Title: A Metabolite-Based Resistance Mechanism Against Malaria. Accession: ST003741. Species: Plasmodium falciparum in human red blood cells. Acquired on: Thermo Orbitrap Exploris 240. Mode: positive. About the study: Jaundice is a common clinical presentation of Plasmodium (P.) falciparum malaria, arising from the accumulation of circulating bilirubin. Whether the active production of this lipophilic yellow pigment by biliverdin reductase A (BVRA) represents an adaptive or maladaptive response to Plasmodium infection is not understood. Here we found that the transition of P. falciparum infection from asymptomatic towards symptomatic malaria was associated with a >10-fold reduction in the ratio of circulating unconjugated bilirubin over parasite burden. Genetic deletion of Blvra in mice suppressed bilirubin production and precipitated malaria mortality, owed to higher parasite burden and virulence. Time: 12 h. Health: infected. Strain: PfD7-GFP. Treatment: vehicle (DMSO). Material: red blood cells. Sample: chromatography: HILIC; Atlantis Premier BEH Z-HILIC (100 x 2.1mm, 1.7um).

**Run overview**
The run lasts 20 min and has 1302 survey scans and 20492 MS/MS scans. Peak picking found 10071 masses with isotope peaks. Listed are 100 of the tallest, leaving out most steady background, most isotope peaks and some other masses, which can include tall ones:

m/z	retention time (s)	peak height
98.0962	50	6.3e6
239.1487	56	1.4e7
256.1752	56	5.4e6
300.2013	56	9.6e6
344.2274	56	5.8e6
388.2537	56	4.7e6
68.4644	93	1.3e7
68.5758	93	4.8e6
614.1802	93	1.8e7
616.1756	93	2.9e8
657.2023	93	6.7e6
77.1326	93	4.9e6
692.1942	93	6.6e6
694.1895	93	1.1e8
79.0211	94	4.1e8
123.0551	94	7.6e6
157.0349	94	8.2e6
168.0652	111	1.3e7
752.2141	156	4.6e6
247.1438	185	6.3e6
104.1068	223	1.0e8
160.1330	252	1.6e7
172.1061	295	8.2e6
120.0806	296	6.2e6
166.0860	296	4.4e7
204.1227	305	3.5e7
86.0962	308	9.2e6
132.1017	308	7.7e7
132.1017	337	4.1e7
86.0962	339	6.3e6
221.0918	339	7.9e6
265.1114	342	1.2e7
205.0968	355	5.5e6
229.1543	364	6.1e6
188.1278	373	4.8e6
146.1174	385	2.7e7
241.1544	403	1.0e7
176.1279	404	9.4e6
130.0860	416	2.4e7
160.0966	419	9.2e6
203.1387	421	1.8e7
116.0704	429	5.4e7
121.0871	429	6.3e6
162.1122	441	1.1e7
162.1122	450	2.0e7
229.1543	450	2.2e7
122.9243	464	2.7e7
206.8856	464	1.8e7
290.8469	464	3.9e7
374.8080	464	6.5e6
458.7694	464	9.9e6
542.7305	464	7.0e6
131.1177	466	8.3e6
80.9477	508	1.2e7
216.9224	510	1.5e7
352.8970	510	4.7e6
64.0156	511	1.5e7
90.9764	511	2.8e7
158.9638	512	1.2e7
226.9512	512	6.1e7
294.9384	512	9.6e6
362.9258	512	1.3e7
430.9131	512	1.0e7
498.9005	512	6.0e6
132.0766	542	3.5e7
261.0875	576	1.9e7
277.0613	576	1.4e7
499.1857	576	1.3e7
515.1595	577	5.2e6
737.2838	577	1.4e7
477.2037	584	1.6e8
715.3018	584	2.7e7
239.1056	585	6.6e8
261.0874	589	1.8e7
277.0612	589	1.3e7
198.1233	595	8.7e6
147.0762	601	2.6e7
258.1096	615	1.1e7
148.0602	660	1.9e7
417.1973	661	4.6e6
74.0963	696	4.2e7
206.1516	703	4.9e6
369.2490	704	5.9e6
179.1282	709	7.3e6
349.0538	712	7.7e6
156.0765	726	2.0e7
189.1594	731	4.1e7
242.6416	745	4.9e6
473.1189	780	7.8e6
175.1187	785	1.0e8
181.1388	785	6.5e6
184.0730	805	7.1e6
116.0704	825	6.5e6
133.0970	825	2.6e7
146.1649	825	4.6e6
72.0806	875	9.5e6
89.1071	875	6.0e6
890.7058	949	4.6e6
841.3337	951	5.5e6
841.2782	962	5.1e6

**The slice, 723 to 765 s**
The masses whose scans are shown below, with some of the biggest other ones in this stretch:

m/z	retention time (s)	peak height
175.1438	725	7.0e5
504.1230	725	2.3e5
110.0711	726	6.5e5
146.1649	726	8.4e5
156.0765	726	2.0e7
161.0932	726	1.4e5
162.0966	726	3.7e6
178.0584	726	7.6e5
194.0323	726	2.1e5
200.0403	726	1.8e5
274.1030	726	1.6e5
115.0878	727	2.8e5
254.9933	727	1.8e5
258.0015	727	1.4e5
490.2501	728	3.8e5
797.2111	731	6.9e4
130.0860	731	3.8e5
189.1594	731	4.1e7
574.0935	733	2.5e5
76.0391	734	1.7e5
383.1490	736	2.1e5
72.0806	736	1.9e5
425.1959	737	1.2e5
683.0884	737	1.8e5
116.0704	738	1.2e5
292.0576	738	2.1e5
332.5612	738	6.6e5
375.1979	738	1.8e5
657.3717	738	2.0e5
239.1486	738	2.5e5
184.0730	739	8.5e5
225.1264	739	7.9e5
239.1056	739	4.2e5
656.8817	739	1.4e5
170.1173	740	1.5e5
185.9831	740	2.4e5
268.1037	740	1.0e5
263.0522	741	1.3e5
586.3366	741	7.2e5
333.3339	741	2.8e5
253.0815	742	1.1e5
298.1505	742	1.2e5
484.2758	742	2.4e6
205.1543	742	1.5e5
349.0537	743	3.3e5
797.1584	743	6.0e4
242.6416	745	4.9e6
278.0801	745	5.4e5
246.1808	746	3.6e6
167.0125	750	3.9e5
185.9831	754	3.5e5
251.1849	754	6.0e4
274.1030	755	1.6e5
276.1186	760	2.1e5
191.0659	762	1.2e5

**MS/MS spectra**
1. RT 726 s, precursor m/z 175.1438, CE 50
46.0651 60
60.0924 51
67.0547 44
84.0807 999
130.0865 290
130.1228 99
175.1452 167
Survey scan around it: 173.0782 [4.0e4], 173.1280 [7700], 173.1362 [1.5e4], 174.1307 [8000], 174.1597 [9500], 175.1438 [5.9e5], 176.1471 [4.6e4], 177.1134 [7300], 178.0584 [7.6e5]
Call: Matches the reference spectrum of N6,N6-Dimethyllysine. Formula C8H18N2O2, ion [M+H]+, structure CN(C)CCCCC(N)C(=O)O. (Organic acids and derivatives / Carboxylic acids and derivatives).
Fragment ions: 175.1452 C8H19N2O2+ (precursor) | 130.1228 C7H16NO+ | 130.0865 C6H12NO2+ | 84.0807 C5H10N+ | 67.0547 C5H7+ | 46.0651 C2H8N+

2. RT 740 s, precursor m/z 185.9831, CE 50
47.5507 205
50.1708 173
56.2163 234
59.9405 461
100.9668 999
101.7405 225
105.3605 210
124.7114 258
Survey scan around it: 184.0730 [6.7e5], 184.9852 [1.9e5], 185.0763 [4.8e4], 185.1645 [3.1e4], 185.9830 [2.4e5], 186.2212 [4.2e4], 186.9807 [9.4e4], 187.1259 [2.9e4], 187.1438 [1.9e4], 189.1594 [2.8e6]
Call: Reads as inorganic or metal-containing ion. This scan alone may not settle the call.

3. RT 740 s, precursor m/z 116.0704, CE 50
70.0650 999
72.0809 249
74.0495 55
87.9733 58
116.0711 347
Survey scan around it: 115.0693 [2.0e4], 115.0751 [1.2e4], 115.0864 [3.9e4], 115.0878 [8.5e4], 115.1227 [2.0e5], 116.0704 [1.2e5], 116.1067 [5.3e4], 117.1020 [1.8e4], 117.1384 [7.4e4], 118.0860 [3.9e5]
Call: Likely formula C5H9NO2 ([M+H]+, ion C5H10NO2+). Likely class: Carboxylic acids and derivatives.
Fragment ions: 116.0711 C5H10NO2+ (precursor) | 72.0809 C4H10N+ | 70.0650 C4H8N+
Possible structures for C5H9NO2 [M+H]+ (probability): 0.37 Proline, O=C(O)C1CCCN1 | 0.03 3-amino-4,4-dimethyloxetan-2-one, CC1(C)OC(=O)C1N | 0.03 Allylglycine, C=CCC(N)C(=O)O | 0.57 not listed

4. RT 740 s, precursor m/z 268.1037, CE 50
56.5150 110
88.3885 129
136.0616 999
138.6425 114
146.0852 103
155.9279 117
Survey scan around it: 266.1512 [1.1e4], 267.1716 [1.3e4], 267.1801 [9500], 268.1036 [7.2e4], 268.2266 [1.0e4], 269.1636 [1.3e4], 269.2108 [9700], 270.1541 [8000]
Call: Likely formula C10H13N5O4 ([M+H]+, ion C10H14N5O4+).
Fragment ions: 136.0616 C5H6N5+
Possible structures for C10H13N5O4 [M+H]+ (probability): 0.15 2-(hydroxymethyl)-5-(2-imino-1H-purin-9-yl)oxolane-3,4-diol, N=c1nc2c(c[nH]1)ncn2C1OC(CO)C(O)C1O | 0.05 Adenosine, Nc1ncnc2c1ncn2C1OC(CO)C(O)C1O | 0.04 2-(6-aminopurin-9-yl)oxane-3,4,5-triol, Nc1ncnc2c1ncn2C1OCC(O)C(O)C1O | 0.76 not listed

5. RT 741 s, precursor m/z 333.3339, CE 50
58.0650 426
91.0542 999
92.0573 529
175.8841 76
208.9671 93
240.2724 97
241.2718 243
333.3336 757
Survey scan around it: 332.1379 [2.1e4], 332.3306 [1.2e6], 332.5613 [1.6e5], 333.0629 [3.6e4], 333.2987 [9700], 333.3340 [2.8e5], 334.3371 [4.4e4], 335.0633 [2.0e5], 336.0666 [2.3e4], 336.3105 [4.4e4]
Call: [M]+ of C23H42N; probably Benzyl-dimethyl-tetradecylammonium, CCCCCCCCCCCCCC[N+](C)(C)Cc1ccccc1 or a near isomer. Likely class: Benzene and substituted derivatives. The selected precursor is its M+1 isotope peak.

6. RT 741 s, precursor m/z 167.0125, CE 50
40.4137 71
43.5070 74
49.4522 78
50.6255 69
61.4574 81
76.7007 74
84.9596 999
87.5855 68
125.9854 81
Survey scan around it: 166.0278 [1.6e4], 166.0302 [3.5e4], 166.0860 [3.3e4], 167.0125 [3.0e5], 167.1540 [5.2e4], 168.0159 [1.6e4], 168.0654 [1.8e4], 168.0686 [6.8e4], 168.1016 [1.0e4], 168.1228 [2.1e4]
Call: Reads as inorganic or metal-containing ion. This scan alone may not settle the call.

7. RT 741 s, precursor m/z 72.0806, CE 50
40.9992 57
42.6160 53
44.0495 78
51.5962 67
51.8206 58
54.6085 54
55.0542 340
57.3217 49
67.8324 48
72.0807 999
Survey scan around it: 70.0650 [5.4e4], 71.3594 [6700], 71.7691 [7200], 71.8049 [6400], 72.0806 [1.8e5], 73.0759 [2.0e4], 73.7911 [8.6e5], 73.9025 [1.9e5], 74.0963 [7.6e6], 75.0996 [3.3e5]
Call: Likely formula C4H9N ([M+H]+, ion C4H10N+).
Fragment ions: 72.0807 C4H10N+ (precursor) | 55.0542 C4H7+ | 44.0495 C2H6N+
Possible structures for C4H9N [M+H]+ (probability): 0.06 Pyrrolidine, C1CCNC1 | 0.05 butan-1-imine, CCCC=N | 0.89 not listed

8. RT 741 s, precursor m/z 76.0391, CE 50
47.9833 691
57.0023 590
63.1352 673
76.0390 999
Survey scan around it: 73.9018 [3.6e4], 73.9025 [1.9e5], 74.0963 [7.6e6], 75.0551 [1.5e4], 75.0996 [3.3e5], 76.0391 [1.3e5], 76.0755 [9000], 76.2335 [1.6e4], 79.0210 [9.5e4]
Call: Tentative composition C2H6NO2+. May be an in-source fragment. Some main peaks are unassigned, so the spectrum may be mixed.

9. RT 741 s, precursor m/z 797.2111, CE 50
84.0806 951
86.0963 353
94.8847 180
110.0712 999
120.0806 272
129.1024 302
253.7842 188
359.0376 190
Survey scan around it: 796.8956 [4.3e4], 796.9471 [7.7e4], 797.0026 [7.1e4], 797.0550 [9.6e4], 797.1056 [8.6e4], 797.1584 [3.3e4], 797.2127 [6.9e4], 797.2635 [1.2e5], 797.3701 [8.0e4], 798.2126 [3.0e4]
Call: Low-mass fragments fit 129.1024 C6H13N2O+, 120.0806 C8H10N+, 110.0712 C5H8N3+, 86.0963 C5H12N+, 84.0806 C5H10N+. Commonly read as 120.0806 (phenylalanine immonium), 110.0712 (histidine immonium), 86.0963 (leucine or isoleucine immonium), though other structures fit. The spectrum may be mixed.

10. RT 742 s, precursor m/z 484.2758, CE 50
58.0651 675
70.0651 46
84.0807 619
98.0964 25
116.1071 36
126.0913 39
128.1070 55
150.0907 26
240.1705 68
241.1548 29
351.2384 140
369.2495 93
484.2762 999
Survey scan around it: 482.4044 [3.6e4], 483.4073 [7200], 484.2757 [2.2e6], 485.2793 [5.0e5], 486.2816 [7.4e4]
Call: Low-mass fragments fit 128.1070 C7H14NO+, 126.0913 C7H12NO+, 116.1071 C6H14NO+, 84.0807 C5H10N+, 70.0651 C4H8N+, 58.0651 C3H8N+. Commonly read as 84.0807 (lysine or pipecolate immonium), though other structures fit.

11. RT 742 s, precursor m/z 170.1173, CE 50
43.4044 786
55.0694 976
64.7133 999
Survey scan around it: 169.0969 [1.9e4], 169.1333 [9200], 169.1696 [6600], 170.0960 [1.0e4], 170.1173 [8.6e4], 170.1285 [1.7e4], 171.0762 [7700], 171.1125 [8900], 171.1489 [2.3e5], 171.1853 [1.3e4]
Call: The ion is C9H16NO2+. This scan alone may not settle the call. Some main peaks are unassigned, so the spectrum may be mixed.

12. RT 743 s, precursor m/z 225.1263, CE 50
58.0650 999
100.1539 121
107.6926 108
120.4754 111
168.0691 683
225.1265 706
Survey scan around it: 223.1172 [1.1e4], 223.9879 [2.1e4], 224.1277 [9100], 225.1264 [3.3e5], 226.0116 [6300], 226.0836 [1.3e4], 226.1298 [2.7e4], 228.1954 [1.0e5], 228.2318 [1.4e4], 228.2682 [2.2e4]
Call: The ion is C8H21N2O3S+. Likely class: Organic sulfonic acids and derivatives.
Fragment ions: 225.1265 C8H21N2O3S+ (precursor) | 168.0691 C5H14NO3S+ | 58.0650 C3H8N+

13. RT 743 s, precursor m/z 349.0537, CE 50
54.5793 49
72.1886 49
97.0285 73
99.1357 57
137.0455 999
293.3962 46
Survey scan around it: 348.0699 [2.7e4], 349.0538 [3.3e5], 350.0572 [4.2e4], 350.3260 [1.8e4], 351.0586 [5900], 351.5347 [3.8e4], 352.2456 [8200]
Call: [M+H]+ of C10H13N4O8P; best candidate, uncertain: Inosine-5'-monophosphate, O=c1nc[nH]c2c1ncn2C1OC(COP(=O)(O)O)C(O)C1O.
Fragment ions: 137.0455 C5H5N4O+ | 97.0285 C5H5O2+
Possible structures for C10H13N4O8P [M+H]+ (probability): 0.60 Inosine-5'-monophosphate, O=c1nc[nH]c2c1ncn2C1OC(COP(=O)(O)O)C(O)C1O | 0.08 Inosine 2'-phosphate, O=c1nc[nH]c2c1ncn2C1OC(CO)C(O)C1OP(=O)(O)O | 0.06 O=P(O)(O)OCC1OC(n2cnc3nc(O)ncc32)C(O)C1O | 0.26 not listed

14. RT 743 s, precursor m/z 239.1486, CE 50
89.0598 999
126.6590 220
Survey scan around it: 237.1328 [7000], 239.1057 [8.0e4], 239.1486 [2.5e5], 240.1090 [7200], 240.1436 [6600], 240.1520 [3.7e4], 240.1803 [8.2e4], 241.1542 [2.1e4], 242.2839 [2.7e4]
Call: Likely formula C10H22O6 ([M+H]+, ion C10H23O6+). This scan alone may not settle the call.
Fragment ions: 89.0598 C4H9O2+
Possible structures for C10H22O6 [M+H]+ (probability): 0.47 pentaethylene glycol, OCCOCCOCCOCCOCCO | 0.53 not listed

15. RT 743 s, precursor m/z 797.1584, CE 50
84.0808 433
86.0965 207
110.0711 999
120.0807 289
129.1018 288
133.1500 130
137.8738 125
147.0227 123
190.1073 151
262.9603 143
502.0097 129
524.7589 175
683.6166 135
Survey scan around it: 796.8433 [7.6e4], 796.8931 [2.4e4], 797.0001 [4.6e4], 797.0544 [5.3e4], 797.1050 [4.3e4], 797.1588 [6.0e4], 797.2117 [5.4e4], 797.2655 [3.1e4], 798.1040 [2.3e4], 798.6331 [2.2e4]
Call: Low-mass fragments fit 129.1018 C6H13N2O+, 120.0807 C8H10N+, 110.0711 C5H8N3+, 86.0965 C5H12N+, 84.0808 C5H10N+. Commonly read as 120.0807 (phenylalanine immonium), 110.0711 (histidine immonium), 86.0965 (leucine or isoleucine immonium), though other structures fit. The spectrum may be mixed.

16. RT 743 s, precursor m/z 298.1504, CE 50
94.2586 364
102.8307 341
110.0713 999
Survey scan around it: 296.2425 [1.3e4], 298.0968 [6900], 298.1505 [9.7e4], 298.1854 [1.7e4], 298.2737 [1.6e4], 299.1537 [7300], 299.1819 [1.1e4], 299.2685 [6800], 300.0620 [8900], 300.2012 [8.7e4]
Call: Likely formula C12H19N5O4 ([M+H]+, ion C12H20N5O4+). This scan alone may not settle the call.
Fragment ions: 110.0713 C5H8N3+
Possible structures for C12H19N5O4 [M+H]+ (probability): 0.19 CC(NC(=O)C(C)NC(=O)C(N)Cc1cnc[nH]1)C(=O)O | 0.04 CC(N)C(=O)NC(Cc1cnc[nH]1)C(=O)NC(C)C(=O)O | 0.77 not listed

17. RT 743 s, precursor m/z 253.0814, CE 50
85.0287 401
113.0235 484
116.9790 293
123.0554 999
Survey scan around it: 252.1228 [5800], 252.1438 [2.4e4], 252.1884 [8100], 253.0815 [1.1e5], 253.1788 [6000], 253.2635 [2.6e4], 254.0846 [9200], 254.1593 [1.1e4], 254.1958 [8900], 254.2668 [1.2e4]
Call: The ion is C11H13N2O5+.
Fragment ions: 123.0554 C6H7N2O+ | 113.0235 C5H5O3+ | 85.0287 C4H5O2+

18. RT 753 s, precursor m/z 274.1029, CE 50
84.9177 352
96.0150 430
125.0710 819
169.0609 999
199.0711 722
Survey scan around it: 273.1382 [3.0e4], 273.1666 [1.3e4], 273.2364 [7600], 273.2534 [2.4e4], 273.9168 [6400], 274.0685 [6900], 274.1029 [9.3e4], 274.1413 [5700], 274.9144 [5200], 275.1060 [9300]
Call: Tentative composition C10H16N3O6+.
Fragment ions: 199.0711 C8H11N2O4+ | 169.0609 C7H9N2O3+ | 125.0710 C6H9N2O+

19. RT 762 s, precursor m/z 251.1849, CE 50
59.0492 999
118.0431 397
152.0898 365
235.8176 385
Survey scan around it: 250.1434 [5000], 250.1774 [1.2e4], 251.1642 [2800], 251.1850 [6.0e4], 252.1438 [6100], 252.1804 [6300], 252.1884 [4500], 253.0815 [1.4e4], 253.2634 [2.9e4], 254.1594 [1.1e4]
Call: Tentative composition C12H27O5+. Some main peaks are unassigned, so the spectrum may be mixed.

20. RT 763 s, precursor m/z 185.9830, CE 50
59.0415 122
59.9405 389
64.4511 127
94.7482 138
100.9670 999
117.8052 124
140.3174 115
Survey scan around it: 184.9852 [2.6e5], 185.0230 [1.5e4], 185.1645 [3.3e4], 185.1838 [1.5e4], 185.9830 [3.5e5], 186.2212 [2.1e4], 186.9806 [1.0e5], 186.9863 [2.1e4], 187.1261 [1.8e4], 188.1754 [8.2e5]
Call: Reads as inorganic or metal-containing ion. This scan alone may not settle the call.

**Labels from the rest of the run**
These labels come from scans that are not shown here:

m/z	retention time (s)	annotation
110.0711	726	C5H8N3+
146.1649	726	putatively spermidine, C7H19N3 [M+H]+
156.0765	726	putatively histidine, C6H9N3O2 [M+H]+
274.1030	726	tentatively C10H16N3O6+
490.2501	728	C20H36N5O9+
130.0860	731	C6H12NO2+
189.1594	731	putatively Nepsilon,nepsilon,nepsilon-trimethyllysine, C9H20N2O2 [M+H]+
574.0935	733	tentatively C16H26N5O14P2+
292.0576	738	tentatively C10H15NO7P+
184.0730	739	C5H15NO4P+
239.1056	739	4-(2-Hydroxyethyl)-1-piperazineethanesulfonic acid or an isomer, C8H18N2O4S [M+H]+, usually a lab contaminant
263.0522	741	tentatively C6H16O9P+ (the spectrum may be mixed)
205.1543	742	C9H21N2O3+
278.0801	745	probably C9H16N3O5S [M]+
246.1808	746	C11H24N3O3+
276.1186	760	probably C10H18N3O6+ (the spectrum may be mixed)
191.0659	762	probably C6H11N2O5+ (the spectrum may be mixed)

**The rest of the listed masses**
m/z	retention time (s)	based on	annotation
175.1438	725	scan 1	putatively N6,N6-Dimethyllysine, C8H18N2O2 [M+H]+
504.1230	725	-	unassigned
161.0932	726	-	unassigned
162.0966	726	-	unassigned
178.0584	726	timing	probably [M+Na]+ of the molecule that gives 156.0765 (putatively histidine)
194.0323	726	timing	probably [M+K]+ of the molecule that gives 156.0765 (putatively histidine)
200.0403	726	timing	probably [M+2Na-H]+ of the molecule that gives 156.0765 (putatively histidine)
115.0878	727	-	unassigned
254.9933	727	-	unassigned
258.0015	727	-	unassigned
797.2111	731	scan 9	unassigned
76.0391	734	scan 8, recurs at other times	tentatively C2H6NO2+ (the spectrum may be mixed) (perhaps background, or a peak's tail)
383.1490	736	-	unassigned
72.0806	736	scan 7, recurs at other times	probably C4H9N [M+H]+ (perhaps background, or a peak's tail)
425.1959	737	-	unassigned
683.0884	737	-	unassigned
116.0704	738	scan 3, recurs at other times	probably C5H9NO2 [M+H]+ (perhaps background, or a peak's tail)
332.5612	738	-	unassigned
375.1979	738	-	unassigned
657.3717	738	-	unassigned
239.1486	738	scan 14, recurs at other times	probably C10H22O6 [M+H]+ (perhaps background, or a peak's tail)
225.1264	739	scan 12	C8H21N2O3S+
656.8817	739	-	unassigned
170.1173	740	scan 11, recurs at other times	probably C9H16NO2+ (the spectrum may be mixed) (perhaps background, or a peak's tail)
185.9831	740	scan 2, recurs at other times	probably an inorganic or metal-containing ion (perhaps background, or a peak's tail)
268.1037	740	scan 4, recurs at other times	probably C10H13N5O4 [M+H]+ (perhaps background, or a peak's tail)
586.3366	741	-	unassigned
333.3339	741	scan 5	perhaps an isotope peak of C23H42N+
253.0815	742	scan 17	C11H13N2O5+
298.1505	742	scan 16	probably C12H19N5O4 [M+H]+
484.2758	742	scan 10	unassigned
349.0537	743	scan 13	tentatively Inosine-5'-monophosphate, C10H13N4O8P [M+H]+
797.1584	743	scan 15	unassigned
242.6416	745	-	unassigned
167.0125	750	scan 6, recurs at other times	probably an inorganic or metal-containing ion (perhaps background, or a peak's tail)
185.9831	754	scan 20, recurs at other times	probably an inorganic or metal-containing ion (perhaps background, or a peak's tail)
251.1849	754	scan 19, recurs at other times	tentatively C12H27O5+ (the spectrum may be mixed) (perhaps background, or a peak's tail)
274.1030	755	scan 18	tentatively C10H16N3O6+

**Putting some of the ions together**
- At 726 s, 4 masses probably come from one molecule, putatively histidine (C6H9N3O2): 156.0765 [M+H]+, 178.0584 [M+Na]+, 194.0323 [M+K]+ and 200.0403 [M+2Na-H]+.